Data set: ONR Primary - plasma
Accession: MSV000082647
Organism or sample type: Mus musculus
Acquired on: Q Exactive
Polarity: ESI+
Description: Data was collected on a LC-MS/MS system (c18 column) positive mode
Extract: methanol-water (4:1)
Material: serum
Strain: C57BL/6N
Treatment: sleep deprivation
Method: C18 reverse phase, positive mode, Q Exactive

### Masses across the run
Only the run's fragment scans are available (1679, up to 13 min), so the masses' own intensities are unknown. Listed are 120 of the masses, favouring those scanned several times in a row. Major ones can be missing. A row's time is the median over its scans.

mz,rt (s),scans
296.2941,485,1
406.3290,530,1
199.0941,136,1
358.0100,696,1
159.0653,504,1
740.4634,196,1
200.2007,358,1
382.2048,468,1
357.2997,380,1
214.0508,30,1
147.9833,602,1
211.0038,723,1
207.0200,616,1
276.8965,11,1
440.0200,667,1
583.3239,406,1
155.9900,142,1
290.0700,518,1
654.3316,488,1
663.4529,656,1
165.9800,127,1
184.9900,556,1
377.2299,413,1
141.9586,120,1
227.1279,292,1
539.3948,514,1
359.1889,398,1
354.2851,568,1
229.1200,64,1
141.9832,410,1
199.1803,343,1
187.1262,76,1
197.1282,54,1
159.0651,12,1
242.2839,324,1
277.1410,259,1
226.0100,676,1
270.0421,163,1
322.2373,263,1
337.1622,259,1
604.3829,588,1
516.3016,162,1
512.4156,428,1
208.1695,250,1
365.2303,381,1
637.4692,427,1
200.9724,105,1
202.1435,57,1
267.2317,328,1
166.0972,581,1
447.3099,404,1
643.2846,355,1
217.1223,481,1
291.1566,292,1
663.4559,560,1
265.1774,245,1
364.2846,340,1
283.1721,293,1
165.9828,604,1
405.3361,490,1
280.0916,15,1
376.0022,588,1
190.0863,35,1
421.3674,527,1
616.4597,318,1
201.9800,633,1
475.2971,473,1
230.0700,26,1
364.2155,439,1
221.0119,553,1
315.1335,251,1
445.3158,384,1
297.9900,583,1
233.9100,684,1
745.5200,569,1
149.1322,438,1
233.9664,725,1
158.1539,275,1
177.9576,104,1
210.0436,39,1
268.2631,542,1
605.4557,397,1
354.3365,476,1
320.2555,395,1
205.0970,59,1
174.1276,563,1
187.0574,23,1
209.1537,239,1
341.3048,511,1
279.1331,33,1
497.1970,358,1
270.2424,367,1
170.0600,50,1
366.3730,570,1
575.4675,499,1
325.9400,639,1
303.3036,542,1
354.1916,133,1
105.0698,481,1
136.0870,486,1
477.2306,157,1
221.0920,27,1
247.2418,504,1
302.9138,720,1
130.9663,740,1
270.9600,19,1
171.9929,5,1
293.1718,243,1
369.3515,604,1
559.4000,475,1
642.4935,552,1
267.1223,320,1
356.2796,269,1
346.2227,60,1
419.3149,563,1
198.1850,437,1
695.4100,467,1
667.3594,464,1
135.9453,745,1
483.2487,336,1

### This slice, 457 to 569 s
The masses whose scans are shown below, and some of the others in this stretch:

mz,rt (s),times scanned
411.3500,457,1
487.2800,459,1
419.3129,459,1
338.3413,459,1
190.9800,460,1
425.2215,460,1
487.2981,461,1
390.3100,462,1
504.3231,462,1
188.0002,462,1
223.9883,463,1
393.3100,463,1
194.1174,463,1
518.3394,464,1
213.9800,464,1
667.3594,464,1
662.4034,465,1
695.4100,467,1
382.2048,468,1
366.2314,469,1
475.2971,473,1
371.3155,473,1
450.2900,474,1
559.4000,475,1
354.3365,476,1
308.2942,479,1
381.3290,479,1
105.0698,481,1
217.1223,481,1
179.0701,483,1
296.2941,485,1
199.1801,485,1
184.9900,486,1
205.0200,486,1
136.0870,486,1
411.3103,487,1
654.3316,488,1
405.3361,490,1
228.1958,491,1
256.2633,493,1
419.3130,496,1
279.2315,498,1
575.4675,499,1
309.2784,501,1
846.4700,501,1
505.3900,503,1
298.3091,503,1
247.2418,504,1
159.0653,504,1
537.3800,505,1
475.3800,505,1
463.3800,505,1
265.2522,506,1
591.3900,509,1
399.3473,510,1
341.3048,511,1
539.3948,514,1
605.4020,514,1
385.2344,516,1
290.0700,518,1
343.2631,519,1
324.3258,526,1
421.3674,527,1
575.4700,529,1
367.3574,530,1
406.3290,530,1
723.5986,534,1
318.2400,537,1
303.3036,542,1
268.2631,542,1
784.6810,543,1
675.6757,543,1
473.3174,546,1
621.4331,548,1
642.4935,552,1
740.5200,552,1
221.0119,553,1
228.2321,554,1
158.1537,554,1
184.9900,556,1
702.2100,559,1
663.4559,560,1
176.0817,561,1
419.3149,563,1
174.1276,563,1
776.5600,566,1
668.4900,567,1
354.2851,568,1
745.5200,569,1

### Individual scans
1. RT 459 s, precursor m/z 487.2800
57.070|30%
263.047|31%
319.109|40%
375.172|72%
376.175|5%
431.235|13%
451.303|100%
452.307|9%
Neutral losses: HCl to 451.303. By mass alone: 57.070 C4H9+.

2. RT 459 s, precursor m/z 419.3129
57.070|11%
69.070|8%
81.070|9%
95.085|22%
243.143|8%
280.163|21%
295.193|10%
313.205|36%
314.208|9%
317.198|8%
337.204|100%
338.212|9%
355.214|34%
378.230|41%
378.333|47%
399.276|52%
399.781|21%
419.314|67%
By mass alone: 95.085 C7H11+, 81.070 C6H9+, 69.070 C5H9+, 57.070 C4H9+.

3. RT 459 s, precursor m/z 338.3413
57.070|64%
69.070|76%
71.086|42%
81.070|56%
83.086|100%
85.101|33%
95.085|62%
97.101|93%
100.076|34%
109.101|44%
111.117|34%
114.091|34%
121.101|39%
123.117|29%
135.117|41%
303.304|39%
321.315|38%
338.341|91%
C22H44NO+; most likely C22H43NO as [M+H]+. No structure assigned.
Peak formulas, by exact mass:
57.070 C4H9+
69.070 C5H9+
71.086 C5H11+
81.070 C6H9+
83.086 C6H11+
85.101 C6H13+
95.085 C7H11+
97.101 C7H13+
100.076 C5H10NO+
109.101 C8H13+
111.117 C8H15+
114.091 C6H12NO+
121.101 C9H13+
123.117 C9H15+
135.117 C10H15+
303.304 C22H39+ (H2O + NH3 lost)
321.315 C22H41O+ (NH3 lost)
338.341 C22H44NO+ (precursor)

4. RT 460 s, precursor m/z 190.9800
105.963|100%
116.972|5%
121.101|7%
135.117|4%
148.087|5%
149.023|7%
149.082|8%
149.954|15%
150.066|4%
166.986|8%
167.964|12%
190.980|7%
Reads as inorganic or metal-containing ion. A better scan would help confirm this.

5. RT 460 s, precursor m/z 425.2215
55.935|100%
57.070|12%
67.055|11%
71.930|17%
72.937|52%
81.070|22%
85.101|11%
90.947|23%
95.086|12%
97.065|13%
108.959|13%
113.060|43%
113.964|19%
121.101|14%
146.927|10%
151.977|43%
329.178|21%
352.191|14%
By mass alone: 121.101 C9H13+, 113.060 C6H9O2+, 97.065 C6H9O+, 95.086 C7H11+, 85.101 C6H13+, 81.070 C6H9+, 67.055 C5H7+, 57.070 C4H9+.

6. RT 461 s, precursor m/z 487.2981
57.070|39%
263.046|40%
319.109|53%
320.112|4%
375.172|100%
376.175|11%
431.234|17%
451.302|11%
Tentatively CC(C)(C)c1cc2c(c(C(C)(C)C)c1)OP(=O)(O)Oc1c(cc(C(C)(C)C)cc1C(C)(C)C)C2 (C29H43O4P, [M+H]+). Class: Organic phosphoric acids and derivatives.
Structure candidates for C29H43O4P [M+H]+, most likely first:
CC(C)(C)c1cc2c(c(C(C)(C)C)c1)OP(=O)(O)Oc1c(cc(C(C)(C)C)cc1C(C)(C)C)C2 (52%)
CC(C)(C)c1ccc2c(C(C)(C)C)c1Cc1c(C(C)(C)C)ccc(c1C(C)(C)C)OP(=O)(O)O2 (4%)
COP1(=O)Oc2c(cc(C(C)(C)C)cc2C(C)(C)C)-c2cc(C(C)(C)C)cc(C(C)(C)C)c2O1 (4%)
CC(C)(C)c1cc2c(c(C(C)(C)C)c1)Cc1c(cc(C(C)(C)C)cc1C(C)(C)C)OP(=O)(O)O2 (4%)
none of these (36%)
Peak formulas, by exact mass:
57.070 C4H9+
263.046 C13H12O4P+
319.109 C17H20O4P+ (C12H24 lost)
375.172 C21H28O4P+ (C8H16 lost)
431.234 C25H36O4P+ (C4H8 lost)

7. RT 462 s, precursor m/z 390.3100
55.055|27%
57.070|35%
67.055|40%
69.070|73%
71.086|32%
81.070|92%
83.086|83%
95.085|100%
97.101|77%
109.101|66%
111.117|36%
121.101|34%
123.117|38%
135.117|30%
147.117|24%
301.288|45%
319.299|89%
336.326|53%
By mass alone: 147.117 C11H15+, 135.117 C10H15+, 123.117 C9H15+, 121.101 C9H13+, 111.117 C8H15+, 109.101 C8H13+, 97.101 C7H13+, 95.085 C7H11+, 83.086 C6H11+, 81.070 C6H9+, 71.086 C5H11+, 69.070 C5H9+, 67.055 C5H7+, 57.070 C4H9+, 55.055 C4H7+.

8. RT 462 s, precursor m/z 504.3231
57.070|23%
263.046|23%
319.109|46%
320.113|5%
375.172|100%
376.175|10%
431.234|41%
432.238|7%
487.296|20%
Elutes with scan 6, and together they fit one molecule, C29H43O4P, as [M+H]+ there and [M+NH4]+ here. Tentatively CC(C)(C)c1cc2c(c(C(C)(C)C)c1)OP(=O)(O)Oc1c(cc(C(C)(C)C)cc1C(C)(C)C)C2 (C29H43O4P, [M+NH4]+).
Structure candidates for C29H43O4P [M+NH4]+, most likely first:
CC(C)(C)c1cc2c(c(C(C)(C)C)c1)OP(=O)(O)Oc1c(cc(C(C)(C)C)cc1C(C)(C)C)C2 (62%)
none of these (38%)
Peak formulas, by exact mass:
57.070 C4H9+
263.046 C13H12O4P+
319.109 C17H20O4P+ (C12H27N lost)
375.172 C21H28O4P+ (C8H19N lost)
431.234 C25H36O4P+ (C4H11N lost)
487.296 C29H44O4P+ (NH3 lost)

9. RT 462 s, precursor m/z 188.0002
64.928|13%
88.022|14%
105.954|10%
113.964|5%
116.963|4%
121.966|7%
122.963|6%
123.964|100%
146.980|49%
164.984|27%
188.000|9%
Reads as inorganic or metal-containing ion.

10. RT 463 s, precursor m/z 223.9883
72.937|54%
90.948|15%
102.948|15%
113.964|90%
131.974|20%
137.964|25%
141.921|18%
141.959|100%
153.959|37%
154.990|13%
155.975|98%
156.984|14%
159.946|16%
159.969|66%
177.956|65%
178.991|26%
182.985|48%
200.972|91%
Reads as inorganic or metal-containing ion.

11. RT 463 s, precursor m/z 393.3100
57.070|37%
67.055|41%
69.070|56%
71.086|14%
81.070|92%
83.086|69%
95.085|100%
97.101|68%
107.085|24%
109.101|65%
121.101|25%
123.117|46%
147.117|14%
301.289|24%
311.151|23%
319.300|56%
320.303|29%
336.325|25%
Ranked ion formulas (unconfirmed): C23H41N2O3+ 0.48. By mass alone: 147.117 C11H15+, 123.117 C9H15+, 121.101 C9H13+, 109.101 C8H13+, 107.085 C8H11+, 97.101 C7H13+, 95.085 C7H11+, 83.086 C6H11+, 81.070 C6H9+, 71.086 C5H11+, 69.070 C5H9+, 67.055 C5H7+, 57.070 C4H9+.

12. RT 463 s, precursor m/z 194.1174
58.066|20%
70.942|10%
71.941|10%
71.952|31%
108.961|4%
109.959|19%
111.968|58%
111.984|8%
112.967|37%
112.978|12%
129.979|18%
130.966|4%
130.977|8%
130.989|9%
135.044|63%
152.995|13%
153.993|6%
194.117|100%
Tentatively (4-carboxyphenyl)methyl-trimethylazanium, C[N+](C)(C)Cc1ccc(C(=O)O)cc1 (C11H16NO2, [M]+). Much of the strong signal is not assigned to this ion.

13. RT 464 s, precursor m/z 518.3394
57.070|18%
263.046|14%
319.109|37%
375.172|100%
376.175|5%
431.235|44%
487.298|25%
Ranked ion formulas (unconfirmed): C30H49NO4P+ 0.74. The first would be C30H48NO4P as [M+H]+. Assuming C30H49NO4P+: fragments: 487.298 C29H44O4P+, 431.235 C25H36O4P+, 375.172 C21H28O4P+, 319.109 C17H20O4P+, 263.046 C13H12O4P+, 57.070 C4H9+. Neutral losses: CH5N to 487.298.

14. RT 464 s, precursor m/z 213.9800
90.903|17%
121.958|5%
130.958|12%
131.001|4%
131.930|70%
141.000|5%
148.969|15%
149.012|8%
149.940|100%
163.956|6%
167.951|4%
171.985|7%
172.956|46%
Reads as inorganic or metal-containing ion.

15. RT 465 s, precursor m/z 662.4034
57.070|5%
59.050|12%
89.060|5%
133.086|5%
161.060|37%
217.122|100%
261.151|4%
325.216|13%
Ranked ion formulas (unconfirmed): C40H56NO7+ 0.31. By mass alone: 89.060 C4H9O2+, 59.050 C3H7O+, 57.070 C4H9+.

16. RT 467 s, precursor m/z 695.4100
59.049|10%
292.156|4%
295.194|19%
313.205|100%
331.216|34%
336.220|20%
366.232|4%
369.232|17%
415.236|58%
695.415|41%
Tentative composition C39H60NaO9+. This ion alone may not settle the call. Much of the strong signal is not assigned to this ion.

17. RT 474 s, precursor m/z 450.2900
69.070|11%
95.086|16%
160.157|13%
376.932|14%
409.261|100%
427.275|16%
By mass alone: 95.086 C7H11+, 69.070 C5H9+.

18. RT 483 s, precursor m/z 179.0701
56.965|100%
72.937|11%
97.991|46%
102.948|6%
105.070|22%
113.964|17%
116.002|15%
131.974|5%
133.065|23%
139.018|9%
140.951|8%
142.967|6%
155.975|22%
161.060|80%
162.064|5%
C10H11O3+; most likely C10H10O3 as [M+H]+. No structure assigned. Much of the strong signal is not assigned to this ion.

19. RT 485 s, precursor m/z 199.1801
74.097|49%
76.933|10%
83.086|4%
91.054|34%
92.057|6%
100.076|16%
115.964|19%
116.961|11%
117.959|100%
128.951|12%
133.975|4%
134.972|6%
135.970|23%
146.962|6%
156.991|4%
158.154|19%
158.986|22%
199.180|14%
Tentative composition C11H23N2O+. Much of the strong signal is not assigned to this ion.

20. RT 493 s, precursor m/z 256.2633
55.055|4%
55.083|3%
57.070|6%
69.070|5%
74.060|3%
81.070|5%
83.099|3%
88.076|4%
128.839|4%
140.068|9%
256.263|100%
C16H34NO+; most likely C16H33NO as [M+H]+. No structure assigned.
Structure candidates for C16H33NO [M+H]+, most likely first:
Palmitamide, CCCCCCCCCCCCCCCC(N)=O (30%)
none of these (70%)
Peak formulas, by exact mass:
55.055 C4H7+
57.070 C4H9+ (C12H25NO lost)
69.070 C5H9+ (C11H25NO lost)
74.060 C3H8NO+ (C13H26 lost)
81.070 C6H9+
88.076 C4H10NO+ (C12H24 lost)
256.263 C16H34NO+ (precursor)

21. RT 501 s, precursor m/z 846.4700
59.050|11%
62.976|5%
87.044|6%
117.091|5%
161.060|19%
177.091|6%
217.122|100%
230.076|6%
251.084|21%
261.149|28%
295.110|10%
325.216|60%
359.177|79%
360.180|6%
By mass alone: 87.044 C4H7O2+, 59.050 C3H7O+.

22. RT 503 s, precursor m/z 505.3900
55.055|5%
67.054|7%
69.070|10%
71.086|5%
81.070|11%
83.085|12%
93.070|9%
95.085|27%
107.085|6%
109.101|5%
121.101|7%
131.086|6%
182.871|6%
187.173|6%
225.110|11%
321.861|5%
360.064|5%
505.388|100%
Tentative composition C31H53O5+.
Peak formulas, by exact mass:
55.055 C4H7+
67.054 C5H7+
69.070 C5H9+
71.086 C5H11+
81.070 C6H9+
83.085 C6H11+
93.070 C7H9+
95.085 C7H11+
107.085 C8H11+
109.101 C8H13+
121.101 C9H13+
131.086 C10H11+
505.388 C31H53O5+ (precursor)

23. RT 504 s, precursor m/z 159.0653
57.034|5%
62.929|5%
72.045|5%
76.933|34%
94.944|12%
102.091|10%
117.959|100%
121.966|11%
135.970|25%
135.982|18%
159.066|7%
Reads as inorganic or metal-containing ion.

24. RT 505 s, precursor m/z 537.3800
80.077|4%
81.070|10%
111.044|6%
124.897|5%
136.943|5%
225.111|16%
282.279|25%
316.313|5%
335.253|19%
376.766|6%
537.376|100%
By mass alone: 111.044 C6H7O2+, 81.070 C6H9+.

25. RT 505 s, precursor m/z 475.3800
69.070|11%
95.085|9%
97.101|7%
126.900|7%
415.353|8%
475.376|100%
Tentative composition C30H51O4+. A better scan would help confirm this.
Peak formulas, by exact mass:
69.070 C5H9+
95.085 C7H11+
97.101 C7H13+
475.376 C30H51O4+ (precursor)

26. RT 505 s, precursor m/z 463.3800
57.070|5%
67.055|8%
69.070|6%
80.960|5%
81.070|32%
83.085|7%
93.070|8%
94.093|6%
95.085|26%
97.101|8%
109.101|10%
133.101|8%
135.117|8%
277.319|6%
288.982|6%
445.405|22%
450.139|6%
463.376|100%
By mass alone: 135.117 C10H15+, 133.101 C10H13+, 109.101 C8H13+, 97.101 C7H13+, 95.085 C7H11+, 93.070 C7H9+, 83.085 C6H11+, 81.070 C6H9+, 69.070 C5H9+, 67.055 C5H7+, 57.070 C4H9+.

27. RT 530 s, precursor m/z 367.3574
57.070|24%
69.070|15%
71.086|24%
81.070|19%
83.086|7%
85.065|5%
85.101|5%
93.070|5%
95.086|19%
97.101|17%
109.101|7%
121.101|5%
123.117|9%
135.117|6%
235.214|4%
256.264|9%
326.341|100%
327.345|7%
Tentative composition C24H47O2+.
Peak formulas, by exact mass:
57.070 C4H9+
69.070 C5H9+
71.086 C5H11+
81.070 C6H9+
83.086 C6H11+
85.065 C5H9O+
85.101 C6H13+
93.070 C7H9+
95.086 C7H11+
97.101 C7H13+
109.101 C8H13+
121.101 C9H13+
123.117 C9H15+
135.117 C10H15+

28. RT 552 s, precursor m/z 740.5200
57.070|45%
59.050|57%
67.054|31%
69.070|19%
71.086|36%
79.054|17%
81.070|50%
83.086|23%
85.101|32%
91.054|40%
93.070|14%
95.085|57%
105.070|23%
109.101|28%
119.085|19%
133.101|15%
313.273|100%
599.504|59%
Fragments are those of a phosphatidylethanolamine. Mass fits PE 36:4, C41H74NO8P, as [M+H]+. Only the total of carbons and double bonds is known.
Peak formulas, by exact mass:
57.070 C4H9+
59.050 C3H7O+
67.054 C5H7+
69.070 C5H9+
71.086 C5H11+
79.054 C6H7+
81.070 C6H9+
83.086 C6H11+
85.101 C6H13+
91.054 C7H7+
93.070 C7H9+
95.085 C7H11+
105.070 C8H9+
109.101 C8H13+
119.085 C9H11+
133.101 C10H13+
313.273 C19H37O3+
599.504 C39H67O4+ (C2H8NO4P lost)

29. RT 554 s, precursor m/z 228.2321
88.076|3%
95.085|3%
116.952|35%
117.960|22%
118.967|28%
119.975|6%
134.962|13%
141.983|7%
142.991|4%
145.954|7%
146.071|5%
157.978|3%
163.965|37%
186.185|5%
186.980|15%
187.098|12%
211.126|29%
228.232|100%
Tentative composition C14H30NO+. Much of the strong signal is not assigned to this ion.

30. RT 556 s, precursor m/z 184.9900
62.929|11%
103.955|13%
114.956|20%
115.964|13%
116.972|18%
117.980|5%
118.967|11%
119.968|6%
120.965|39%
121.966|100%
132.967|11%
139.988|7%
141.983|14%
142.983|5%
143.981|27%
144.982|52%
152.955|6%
Reads as inorganic or metal-containing ion.

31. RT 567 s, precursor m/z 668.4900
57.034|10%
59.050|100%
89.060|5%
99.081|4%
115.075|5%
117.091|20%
Tentative composition C34H70NO11+.
Peak formulas, by exact mass:
57.034 C3H5O+
59.050 C3H7O+
89.060 C4H9O2+
99.081 C6H11O+
115.075 C6H11O2+
117.091 C6H13O2+

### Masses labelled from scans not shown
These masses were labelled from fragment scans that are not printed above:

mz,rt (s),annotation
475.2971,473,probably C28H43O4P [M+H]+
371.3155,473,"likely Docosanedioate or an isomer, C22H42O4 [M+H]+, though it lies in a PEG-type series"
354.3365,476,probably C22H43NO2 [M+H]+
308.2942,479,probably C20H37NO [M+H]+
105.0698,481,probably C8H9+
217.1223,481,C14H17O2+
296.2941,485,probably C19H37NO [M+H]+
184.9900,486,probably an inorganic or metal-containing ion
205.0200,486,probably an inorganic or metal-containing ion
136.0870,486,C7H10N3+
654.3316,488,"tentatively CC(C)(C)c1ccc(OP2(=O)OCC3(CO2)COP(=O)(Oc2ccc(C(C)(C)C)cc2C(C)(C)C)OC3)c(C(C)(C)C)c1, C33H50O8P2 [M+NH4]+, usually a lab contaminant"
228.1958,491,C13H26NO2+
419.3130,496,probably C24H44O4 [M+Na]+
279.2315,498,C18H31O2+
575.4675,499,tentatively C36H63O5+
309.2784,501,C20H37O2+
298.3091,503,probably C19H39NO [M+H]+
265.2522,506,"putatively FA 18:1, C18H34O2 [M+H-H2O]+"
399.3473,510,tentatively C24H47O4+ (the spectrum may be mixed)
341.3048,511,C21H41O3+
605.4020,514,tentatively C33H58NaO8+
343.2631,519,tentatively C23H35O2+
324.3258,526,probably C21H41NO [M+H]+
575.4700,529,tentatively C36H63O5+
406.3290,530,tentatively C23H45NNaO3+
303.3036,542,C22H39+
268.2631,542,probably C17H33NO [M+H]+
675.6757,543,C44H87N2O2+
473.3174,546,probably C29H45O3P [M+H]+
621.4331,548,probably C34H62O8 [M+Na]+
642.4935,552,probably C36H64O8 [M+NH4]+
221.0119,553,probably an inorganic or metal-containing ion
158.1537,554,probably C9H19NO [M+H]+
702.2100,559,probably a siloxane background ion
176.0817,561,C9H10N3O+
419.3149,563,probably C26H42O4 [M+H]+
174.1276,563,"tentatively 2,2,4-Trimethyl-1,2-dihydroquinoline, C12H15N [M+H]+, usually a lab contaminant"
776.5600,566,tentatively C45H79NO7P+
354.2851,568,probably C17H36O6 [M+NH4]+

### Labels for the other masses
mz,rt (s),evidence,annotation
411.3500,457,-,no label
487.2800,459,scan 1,no label
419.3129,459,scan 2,no label
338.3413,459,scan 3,probably C22H43NO [M+H]+
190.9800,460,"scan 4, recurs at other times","probably an inorganic or metal-containing ion (perhaps background, or a peak's tail)"
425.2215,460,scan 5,no label
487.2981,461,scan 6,"tentatively CC(C)(C)c1cc2c(c(C(C)(C)C)c1)OP(=O)(O)Oc1c(cc(C(C)(C)C)cc1C(C)(C)C)C2, C29H43O4P [M+H]+, usually a lab contaminant"
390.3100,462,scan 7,no label
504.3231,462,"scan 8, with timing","probably [M+NH4]+ of the molecule that gives 487.2981 (C29H43O4P), usually a lab contaminant"
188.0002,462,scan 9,probably an inorganic or metal-containing ion
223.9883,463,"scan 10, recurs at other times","probably an inorganic or metal-containing ion (perhaps background, or a peak's tail)"
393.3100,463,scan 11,no label
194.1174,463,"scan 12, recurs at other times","tentatively (4-carboxyphenyl)methyl-trimethylazanium, C11H16NO2 [M]+ (the spectrum may be mixed), usually a lab contaminant (perhaps background, or a peak's tail)"
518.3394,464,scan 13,no label
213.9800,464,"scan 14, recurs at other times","probably an inorganic or metal-containing ion (perhaps background, or a peak's tail)"
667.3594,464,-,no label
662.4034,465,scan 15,no label
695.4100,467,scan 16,tentatively C39H60NaO9+ (the spectrum may be mixed)
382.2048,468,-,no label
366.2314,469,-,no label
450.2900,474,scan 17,no label
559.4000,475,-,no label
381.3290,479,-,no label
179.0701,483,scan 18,probably C10H10O3 [M+H]+ (the spectrum may be mixed)
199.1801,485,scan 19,tentatively C11H23N2O+ (the spectrum may be mixed)
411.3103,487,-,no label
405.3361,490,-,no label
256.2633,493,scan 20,probably C16H33NO [M+H]+
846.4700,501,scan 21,no label
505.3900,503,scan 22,tentatively C31H53O5+
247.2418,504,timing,probably [M+H-2H2O]+ of the molecule that gives 265.2522 (putatively FA 18:1)
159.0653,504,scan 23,probably an inorganic or metal-containing ion
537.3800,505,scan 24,no label
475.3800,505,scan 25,tentatively C30H51O4+
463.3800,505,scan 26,no label
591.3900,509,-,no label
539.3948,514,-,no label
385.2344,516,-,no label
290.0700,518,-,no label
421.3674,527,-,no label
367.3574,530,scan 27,tentatively C24H47O2+
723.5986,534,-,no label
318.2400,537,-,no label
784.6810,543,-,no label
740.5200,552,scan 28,"PE 36:4, C41H74NO8P [M+H]+"
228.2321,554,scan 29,tentatively C14H30NO+ (the spectrum may be mixed)
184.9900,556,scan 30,probably an inorganic or metal-containing ion
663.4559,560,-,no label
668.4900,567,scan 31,tentatively C34H70NO11+
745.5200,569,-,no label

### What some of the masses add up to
- At 461 s, 2 masses probably come from one molecule, tentatively CC(C)(C)c1cc2c(c(C(C)(C)C)c1)OP(=O)(O)Oc1c(cc(C(C)(C)C)cc1C(C)(C)C)C2 (C29H43O4P), usually a lab contaminant: 487.2981 [M+H]+ and 504.3231 [M+NH4]+.
- At 506 s, 2 masses probably come from one molecule, putatively FA 18:1 (C18H34O2): 265.2522 [M+H-H2O]+ and 247.2418 [M+H-2H2O]+.